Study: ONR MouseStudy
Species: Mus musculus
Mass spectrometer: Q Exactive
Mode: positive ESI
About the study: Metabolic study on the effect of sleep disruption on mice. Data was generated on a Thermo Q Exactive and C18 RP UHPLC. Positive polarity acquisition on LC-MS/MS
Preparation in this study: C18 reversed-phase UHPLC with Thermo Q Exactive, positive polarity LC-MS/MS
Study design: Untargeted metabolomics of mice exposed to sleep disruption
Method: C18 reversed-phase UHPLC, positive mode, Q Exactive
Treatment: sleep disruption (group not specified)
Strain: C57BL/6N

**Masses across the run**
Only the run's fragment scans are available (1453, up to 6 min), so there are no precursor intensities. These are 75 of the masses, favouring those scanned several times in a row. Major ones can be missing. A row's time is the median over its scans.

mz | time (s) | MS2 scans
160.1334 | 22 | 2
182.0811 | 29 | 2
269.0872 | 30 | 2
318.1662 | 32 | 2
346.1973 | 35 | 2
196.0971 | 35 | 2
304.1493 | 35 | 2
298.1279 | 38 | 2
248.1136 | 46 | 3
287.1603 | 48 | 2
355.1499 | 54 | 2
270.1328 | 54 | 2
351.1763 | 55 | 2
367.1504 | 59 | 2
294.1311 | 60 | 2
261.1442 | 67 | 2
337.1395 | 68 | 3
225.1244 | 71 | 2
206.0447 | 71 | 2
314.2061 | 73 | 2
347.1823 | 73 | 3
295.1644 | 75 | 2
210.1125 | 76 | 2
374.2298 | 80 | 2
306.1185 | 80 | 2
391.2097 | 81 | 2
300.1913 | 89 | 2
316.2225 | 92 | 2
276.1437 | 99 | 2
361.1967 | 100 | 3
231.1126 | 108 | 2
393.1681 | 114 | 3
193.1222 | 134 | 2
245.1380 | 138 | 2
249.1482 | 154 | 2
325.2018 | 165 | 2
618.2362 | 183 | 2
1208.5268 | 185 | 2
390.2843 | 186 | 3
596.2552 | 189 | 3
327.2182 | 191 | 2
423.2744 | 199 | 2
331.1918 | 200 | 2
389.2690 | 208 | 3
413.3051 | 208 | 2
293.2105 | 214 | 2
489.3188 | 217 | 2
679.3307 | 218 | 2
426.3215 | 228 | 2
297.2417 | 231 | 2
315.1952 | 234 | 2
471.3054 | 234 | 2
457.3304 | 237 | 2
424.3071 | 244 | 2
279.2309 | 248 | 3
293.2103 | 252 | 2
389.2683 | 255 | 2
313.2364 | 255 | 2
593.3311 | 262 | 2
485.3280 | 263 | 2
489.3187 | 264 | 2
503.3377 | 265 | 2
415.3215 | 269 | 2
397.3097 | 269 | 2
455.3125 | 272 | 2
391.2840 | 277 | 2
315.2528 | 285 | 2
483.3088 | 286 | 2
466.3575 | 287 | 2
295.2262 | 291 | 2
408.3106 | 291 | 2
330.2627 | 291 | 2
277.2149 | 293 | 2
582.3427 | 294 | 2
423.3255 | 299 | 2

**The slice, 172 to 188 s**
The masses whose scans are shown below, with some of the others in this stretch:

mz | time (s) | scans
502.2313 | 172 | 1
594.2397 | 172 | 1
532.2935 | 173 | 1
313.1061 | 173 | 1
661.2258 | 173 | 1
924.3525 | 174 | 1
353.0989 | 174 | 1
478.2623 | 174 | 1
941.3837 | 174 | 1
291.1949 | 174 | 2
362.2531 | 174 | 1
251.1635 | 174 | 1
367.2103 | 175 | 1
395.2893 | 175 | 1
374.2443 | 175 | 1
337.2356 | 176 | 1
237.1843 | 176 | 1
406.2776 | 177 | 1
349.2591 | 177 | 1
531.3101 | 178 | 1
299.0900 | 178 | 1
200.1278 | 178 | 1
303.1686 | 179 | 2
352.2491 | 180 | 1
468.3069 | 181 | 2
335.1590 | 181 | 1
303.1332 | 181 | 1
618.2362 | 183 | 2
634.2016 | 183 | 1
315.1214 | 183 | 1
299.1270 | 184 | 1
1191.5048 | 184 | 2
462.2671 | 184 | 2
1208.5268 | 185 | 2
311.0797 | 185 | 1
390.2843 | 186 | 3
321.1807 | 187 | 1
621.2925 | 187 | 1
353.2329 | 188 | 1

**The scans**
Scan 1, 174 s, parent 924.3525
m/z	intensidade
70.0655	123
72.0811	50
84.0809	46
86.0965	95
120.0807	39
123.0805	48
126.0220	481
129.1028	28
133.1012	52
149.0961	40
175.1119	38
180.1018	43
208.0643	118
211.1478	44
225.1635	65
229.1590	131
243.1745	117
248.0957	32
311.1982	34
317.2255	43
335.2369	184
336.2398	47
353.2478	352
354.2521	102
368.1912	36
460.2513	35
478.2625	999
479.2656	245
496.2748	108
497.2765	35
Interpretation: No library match. No formula scored well. Small ions: 86.0965 C5H12N+, 72.0811 C4H10N+, 70.0655 C4H8N+.

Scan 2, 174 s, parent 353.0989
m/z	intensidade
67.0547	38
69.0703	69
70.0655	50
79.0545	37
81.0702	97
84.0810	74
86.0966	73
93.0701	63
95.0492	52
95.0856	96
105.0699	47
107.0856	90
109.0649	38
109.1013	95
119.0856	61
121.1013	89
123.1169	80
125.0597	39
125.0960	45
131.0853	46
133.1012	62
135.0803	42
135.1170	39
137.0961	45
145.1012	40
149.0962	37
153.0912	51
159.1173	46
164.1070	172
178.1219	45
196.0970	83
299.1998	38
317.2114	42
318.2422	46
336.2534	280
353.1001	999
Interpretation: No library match. No formula scored well. Small ions: 159.1173 C12H15+, 145.1012 C11H13+, 135.1170 C10H15+, 131.0853 C10H11+, 123.1169 C9H15+, 119.0856 C9H11+, 109.1013 C8H13+, 107.0856 C8H11+, 105.0699 C8H9+, 95.0856 C7H11+, 93.0701 C7H9+, 86.0966 C5H12N+, 84.0810 C5H10N+, 81.0702 C6H9+, 79.0545 C6H7+, 70.0655 C4H8N+, 69.0703 C5H9+, 67.0547 C5H7+. Possible markers: 86.0966 (leucine or isoleucine immonium), 84.0810 (lysine or pipecolate immonium), 70.0655 (proline immonium).

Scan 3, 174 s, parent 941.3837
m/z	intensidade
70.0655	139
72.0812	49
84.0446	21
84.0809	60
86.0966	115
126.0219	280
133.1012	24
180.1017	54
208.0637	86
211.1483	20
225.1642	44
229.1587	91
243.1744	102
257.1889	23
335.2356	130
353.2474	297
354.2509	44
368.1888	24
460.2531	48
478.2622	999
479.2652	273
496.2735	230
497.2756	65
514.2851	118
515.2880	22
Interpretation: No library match. No formula scored well. Small ions: 86.0966 C5H12N+, 84.0809 C5H10N+, 70.0655 C4H8N+.

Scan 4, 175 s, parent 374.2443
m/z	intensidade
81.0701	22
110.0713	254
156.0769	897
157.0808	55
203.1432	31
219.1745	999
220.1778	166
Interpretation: Ion C21H32N3O3+, likely [M+H]+ of C21H31N3O3; structure open. (p = 0.98). Class: Carboxylic acids and derivatives.
Candidates for C21H31N3O3 [M+H]+, with the chance of each: 0.20 CC(C)(C)c1cc(CNC(Cc2cnc[nH]2)C(=O)O)cc(C(C)(C)C)c1O (in silico); 0.80 none of these
Peaks: 110.0713 C5H8N3+; 156.0769 C6H10N3O2+; 219.1745 C15H23O+

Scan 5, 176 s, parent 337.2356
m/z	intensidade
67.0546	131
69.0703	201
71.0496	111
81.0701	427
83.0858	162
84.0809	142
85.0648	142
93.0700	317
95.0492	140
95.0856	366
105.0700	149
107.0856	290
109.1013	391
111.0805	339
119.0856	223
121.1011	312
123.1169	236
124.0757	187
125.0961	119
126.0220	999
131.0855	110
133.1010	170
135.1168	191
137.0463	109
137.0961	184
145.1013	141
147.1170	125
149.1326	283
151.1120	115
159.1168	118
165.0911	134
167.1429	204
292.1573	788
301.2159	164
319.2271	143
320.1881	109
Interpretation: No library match. No formula scored well. Precursor loses H2O to 319.2271, 2 H2O to 301.2159. Small ions: 159.1168 C12H15+, 149.1326 C11H17+, 145.1013 C11H13+, 135.1168 C10H15+, 131.0855 C10H11+, 123.1169 C9H15+, 119.0856 C9H11+, 109.1013 C8H13+, 107.0856 C8H11+, 105.0700 C8H9+, 95.0856 C7H11+, 93.0700 C7H9+, 84.0809 C5H10N+, 83.0858 C6H11+, 81.0701 C6H9+, 71.0496 C4H7O+, 69.0703 C5H9+, 67.0546 C5H7+.

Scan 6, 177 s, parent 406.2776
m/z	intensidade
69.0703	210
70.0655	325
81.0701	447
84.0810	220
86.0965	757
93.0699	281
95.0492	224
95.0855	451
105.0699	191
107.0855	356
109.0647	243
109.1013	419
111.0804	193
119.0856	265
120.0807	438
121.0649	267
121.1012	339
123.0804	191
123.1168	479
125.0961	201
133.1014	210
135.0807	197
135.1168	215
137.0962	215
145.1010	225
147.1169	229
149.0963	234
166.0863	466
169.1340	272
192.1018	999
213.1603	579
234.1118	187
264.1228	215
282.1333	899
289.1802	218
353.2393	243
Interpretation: Best ion formula, uncertain: C20H40NO7+. This scan alone may not settle the call. (p = 0.64).
Peaks: 69.0703 C5H9+; 81.0701 C6H9+; 93.0699 C7H9+; 95.0492 C6H7O+; 95.0855 C7H11+; 105.0699 C8H9+; 107.0855 C8H11+; 109.0647 C7H9O+; 109.1013 C8H13+; 111.0804 C7H11O+; 119.0856 C9H11+; 121.0649 C8H9O+; 123.0804 C8H11O+; 123.1168 C9H15+; 125.0961 C8H13O+; 135.0807 C9H11O+; 135.1168 C10H15+; 137.0962 C9H13O+; 145.1010 C11H13+; 149.0963 C10H13O+; 166.0863 C9H12NO2+; 192.1018 C11H14NO2+; 289.1802 C18H25O3+

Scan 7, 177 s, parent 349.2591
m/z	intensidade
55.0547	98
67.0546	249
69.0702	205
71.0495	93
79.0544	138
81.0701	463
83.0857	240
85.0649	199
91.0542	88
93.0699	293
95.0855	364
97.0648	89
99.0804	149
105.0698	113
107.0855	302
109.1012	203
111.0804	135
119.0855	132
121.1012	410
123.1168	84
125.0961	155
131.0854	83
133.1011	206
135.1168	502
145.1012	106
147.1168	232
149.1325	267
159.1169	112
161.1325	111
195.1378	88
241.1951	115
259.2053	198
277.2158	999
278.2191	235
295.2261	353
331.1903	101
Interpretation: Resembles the [M+H]+ spectrum of 3alpha,6beta,7beta,12alpha-Tetrahydroxy-5beta-cholan-24-oic Acid (CC(CCC(=O)O)C1CCC2C3C(O)C(O)C4CC(O)CCC4(C)C3CC(O)C12C, m/z 425.2898); the precursor differs by -C6H4. Ion C18H37O6+, neutral C18H36O6. The scaffold is a hypothesis.
Peaks: 67.0546 C5H7+; 69.0702 C5H9+; 81.0701 C6H9+; 83.0857 C6H11+; 93.0699 C7H9+; 95.0855 C7H11+; 99.0804 C6H11O+; 107.0855 C8H11+; 109.1012 C8H13+; 119.0855 C9H11+; 123.1168 C9H15+; 135.1168 C10H15+; 145.1012 C11H13+; 149.1325 C11H17+; 159.1169 C12H15+; 161.1325 C12H17+; 259.2053 C18H27O+; 277.2158 C18H29O2+; 295.2261 C18H31O3+ (loss of 3 H2O)

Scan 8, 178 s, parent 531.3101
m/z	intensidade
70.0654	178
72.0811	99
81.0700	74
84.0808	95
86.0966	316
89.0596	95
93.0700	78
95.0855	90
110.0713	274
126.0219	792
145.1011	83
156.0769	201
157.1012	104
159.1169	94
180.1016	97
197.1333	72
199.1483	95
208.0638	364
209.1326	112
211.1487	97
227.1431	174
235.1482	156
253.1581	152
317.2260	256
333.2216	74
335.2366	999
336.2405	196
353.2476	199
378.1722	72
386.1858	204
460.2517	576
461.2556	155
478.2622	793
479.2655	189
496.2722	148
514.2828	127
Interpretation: [M+NH4]+ of C26H43NO7S; a weak lead is 7-oxo-taurodeoxycholate, CC(CCC(=O)NCCS(=O)(=O)O)C1CCC2C3C(=O)CC4CC(O)CCC4(C)C3CC(O)C12C or something close to it. (p = 0.51). Class: Steroids and steroid derivatives.
Candidates for C26H43NO7S [M+NH4]+, with the chance of each: 0.39 7-oxo-taurodeoxycholate, CC(CCC(=O)NCCS(=O)(=O)O)C1CCC2C3C(=O)CC4CC(O)CCC4(C)C3CC(O)C12C; 0.61 none of these
Peaks: 70.0654 C4H8N+; 72.0811 C4H10N+; 81.0700 C6H9+; 84.0808 C5H10N+; 86.0966 C5H12N+; 93.0700 C7H9+; 95.0855 C7H11+; 126.0219 C2H8NO3S+; 145.1011 C11H13+; 157.1012 C12H13+; 159.1169 C12H15+; 180.1016 C10H14NO2+; 197.1333 C15H17+; 199.1483 C15H19+; 208.0638 C7H14NO4S+; 211.1487 C16H19+; 227.1431 C16H19O+; 386.1858 C18H30N2O5S+•; 460.2517 C26H38NO4S+; 478.2622 C26H40NO5S+ (loss of 2 H2O + NH3); 496.2722 C26H42NO6S+ (loss of H2O + NH3); 514.2828 C26H44NO7S+ (loss of NH3)

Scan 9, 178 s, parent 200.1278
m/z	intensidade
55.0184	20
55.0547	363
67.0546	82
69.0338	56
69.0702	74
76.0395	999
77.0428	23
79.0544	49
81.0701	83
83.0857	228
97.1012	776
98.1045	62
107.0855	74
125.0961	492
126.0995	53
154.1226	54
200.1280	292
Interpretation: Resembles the [M+H-H2O]+ spectrum of 3-hydroxynonanoyl glycine (CCCCCCC(O)CC(=O)NCC(=O)O, m/z 214.1438); the precursor differs by -CH2. Ion formula C10H18NO3+. The formula is firmer than the structure.
Peaks: 55.0184 C3H3O+; 55.0547 C4H7+; 67.0546 C5H7+; 69.0338 C4H5O+; 69.0702 C5H9+; 76.0395 C2H6NO2+; 79.0544 C6H7+; 81.0701 C6H9+; 83.0857 C6H11+; 97.1012 C7H13+; 107.0855 C8H11+ (loss of C2H7NO3); 125.0961 C8H13O+ (loss of C2H5NO2); 154.1226 C9H16NO+ (loss of CH2O2); 200.1280 C10H18NO3+ precursor

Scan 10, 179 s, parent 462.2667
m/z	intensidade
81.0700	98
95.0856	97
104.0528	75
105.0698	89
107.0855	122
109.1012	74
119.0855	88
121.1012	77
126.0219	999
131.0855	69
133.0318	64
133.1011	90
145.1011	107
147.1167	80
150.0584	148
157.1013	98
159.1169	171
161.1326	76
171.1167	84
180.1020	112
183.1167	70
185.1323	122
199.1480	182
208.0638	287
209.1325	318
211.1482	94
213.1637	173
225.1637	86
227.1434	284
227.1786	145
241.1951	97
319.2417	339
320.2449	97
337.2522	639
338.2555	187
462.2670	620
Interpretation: Best ion formula, uncertain: C26H40NO4S+. (p = 0.64).
Peaks: 81.0700 C6H9+; 95.0856 C7H11+; 104.0528 C4H10NS+; 105.0698 C8H9+; 107.0855 C8H11+; 109.1012 C8H13+; 119.0855 C9H11+; 126.0219 C2H8NO3S+; 131.0855 C10H11+; 133.0318 C5H9O2S+; 145.1011 C11H13+; 150.0584 C5H12NO2S+; 157.1013 C12H13+; 159.1169 C12H15+; 161.1326 C12H17+; 171.1167 C13H15+; 180.1020 C10H14NO2+; 183.1167 C14H15+; 185.1323 C14H17+; 199.1480 C15H19+; 208.0638 C7H14NO4S+; 209.1325 C16H17+; 211.1482 C16H19+; 213.1637 C16H21+; 225.1637 C17H21+; 227.1434 C16H19O+; 227.1786 C17H23+; 241.1951 C18H25+; 319.2417 C24H31+; 337.2522 C24H33O+; 462.2670 C26H40NO4S+ precursor

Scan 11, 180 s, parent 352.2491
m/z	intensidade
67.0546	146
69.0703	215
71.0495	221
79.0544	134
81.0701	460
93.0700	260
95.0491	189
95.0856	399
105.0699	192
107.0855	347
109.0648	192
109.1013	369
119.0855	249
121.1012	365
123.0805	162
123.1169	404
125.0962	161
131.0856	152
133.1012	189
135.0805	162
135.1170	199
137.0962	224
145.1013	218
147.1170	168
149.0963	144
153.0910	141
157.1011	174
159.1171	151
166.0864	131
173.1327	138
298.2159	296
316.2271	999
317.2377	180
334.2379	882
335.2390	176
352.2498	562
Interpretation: The ion is C20H34NO4+. (p = 0.96).
Peaks: 67.0546 C5H7+; 69.0703 C5H9+; 71.0495 C4H7O+; 79.0544 C6H7+; 81.0701 C6H9+; 93.0700 C7H9+; 95.0491 C6H7O+; 95.0856 C7H11+; 105.0699 C8H9+; 107.0855 C8H11+; 109.0648 C7H9O+; 109.1013 C8H13+; 119.0855 C9H11+; 123.0805 C8H11O+; 123.1169 C9H15+; 125.0962 C8H13O+; 131.0856 C10H11+; 135.0805 C9H11O+; 135.1170 C10H15+; 137.0962 C9H13O+; 145.1013 C11H13+; 149.0963 C10H13O+; 153.0910 C9H13O2+; 157.1011 C12H13+; 159.1171 C12H15+; 166.0864 C9H12NO2+; 173.1327 C13H17+; 298.2159 C20H28NO+ (loss of 3 H2O); 316.2271 C20H30NO2+ (loss of 2 H2O); 334.2379 C20H32NO3+ (loss of H2O); 352.2498 C20H34NO4+ precursor

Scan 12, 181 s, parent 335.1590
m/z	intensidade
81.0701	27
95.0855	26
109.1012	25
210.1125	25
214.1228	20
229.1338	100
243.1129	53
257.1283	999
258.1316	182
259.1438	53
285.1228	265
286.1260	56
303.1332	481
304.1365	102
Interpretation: Ion C17H23N2O5+, likely [M+H]+ of C17H22N2O5; structure open. (p = 0.98).
Peaks: 229.1338 C14H17N2O+; 243.1129 C14H15N2O2+ (loss of C3H8O3); 257.1283 C15H17N2O2+ (loss of C2H6O3); 259.1438 C15H19N2O2+ (loss of C2H4O3); 285.1228 C16H17N2O3+; 303.1332 C16H19N2O4+ (loss of CH4O)

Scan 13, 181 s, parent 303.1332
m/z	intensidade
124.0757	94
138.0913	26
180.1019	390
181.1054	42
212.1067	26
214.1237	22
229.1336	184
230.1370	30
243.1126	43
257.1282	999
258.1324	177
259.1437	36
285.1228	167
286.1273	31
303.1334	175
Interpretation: The ion is C16H19N2O4+. (p = 0.99).
Peaks: 124.0757 C7H10NO+; 180.1019 C10H14NO2+; 229.1336 C14H17N2O+ (loss of C2H2O3); 243.1126 C14H15N2O2+ (loss of C2H4O2); 257.1282 C15H17N2O2+ (loss of CH2O2); 285.1228 C16H17N2O3+ (loss of H2O); 303.1334 C16H19N2O4+ precursor

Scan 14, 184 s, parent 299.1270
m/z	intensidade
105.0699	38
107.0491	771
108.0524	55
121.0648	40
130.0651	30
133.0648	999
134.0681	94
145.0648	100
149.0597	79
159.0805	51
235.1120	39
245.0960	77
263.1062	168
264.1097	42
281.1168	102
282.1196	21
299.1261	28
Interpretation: [M+H]+, C18H18O4, O=C1OCC(Cc2cccc(O)c2)C1Cc1cccc(O)c1, Enterolactone [level 2]. Belongs to Furanoid lignans.
Peaks: 105.0699 C8H9+; 107.0491 C7H7O+; 121.0648 C8H9O+; 133.0648 C9H9O+; 145.0648 C10H9O+; 149.0597 C9H9O2+; 159.0805 C11H11O+; 235.1120 C17H15O+ (loss of CH2O2 + H2O); 245.0960 C18H13O+ (loss of 3 H2O); 263.1062 C18H15O2+ (loss of 2 H2O); 281.1168 C18H17O3+ (loss of H2O); 299.1261 C18H19O4+ precursor

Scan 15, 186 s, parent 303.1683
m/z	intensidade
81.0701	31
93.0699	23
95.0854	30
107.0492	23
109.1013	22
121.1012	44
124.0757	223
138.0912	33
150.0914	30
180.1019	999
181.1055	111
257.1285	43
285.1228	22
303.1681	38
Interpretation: Best ion formula, uncertain: C17H23N2O3+. (p = 0.53).
Peaks: 124.0757 C7H10NO+; 180.1019 C10H14NO2+; 257.1285 C15H17N2O2+ (loss of C2H6O); 303.1681 C17H23N2O3+ precursor

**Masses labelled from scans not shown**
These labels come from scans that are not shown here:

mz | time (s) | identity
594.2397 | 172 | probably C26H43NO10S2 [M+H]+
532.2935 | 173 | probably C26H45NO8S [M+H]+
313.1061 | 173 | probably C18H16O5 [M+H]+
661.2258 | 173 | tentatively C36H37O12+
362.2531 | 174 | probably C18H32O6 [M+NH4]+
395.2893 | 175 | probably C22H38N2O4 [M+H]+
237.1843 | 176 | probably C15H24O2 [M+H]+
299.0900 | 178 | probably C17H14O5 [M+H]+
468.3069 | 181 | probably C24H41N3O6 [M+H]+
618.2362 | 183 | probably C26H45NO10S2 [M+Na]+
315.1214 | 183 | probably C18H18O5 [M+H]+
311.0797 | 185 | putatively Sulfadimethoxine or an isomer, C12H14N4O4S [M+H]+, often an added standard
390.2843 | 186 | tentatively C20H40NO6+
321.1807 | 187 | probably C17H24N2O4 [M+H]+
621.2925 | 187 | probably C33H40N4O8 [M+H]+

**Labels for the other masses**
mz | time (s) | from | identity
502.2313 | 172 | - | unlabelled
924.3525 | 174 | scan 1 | unlabelled
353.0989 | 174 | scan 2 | unlabelled
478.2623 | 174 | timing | probably [M+H-2H2O]+ of the molecule that gives 531.3101 (tentatively 7-oxo-taurodeoxycholate or an isomer)
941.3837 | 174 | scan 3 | unlabelled
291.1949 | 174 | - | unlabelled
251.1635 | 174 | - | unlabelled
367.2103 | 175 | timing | probably [M+Na]+ of the molecule that gives 362.2531 (C18H32O6)
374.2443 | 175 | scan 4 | probably C21H31N3O3 [M+H]+
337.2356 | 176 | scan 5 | unlabelled
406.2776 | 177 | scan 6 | tentatively C20H40NO7+
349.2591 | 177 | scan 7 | probably C18H36O6 [M+H]+
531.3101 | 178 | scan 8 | tentatively 7-oxo-taurodeoxycholate or an isomer, C26H43NO7S [M+NH4]+
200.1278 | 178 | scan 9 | C10H18NO3+
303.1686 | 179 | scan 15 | tentatively C17H23N2O3+
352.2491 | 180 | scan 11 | C20H34NO4+
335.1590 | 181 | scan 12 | probably C17H22N2O5 [M+H]+
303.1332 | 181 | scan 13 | C16H19N2O4+
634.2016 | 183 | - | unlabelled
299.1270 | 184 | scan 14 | putatively Enterolactone, C18H18O4 [M+H]+
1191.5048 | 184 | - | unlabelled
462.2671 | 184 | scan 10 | tentatively C26H40NO4S+
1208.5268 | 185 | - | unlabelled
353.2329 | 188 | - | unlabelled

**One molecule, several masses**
- At 174 s, 2 masses probably come from one molecule, C18H32O6: 362.2531 [M+NH4]+ and 367.2103 [M+Na]+.
- At 178 s, 2 masses probably come from one molecule, tentatively 7-oxo-taurodeoxycholate or an isomer (C26H43NO7S): 531.3101 [M+NH4]+ and 478.2623 [M+H-2H2O]+.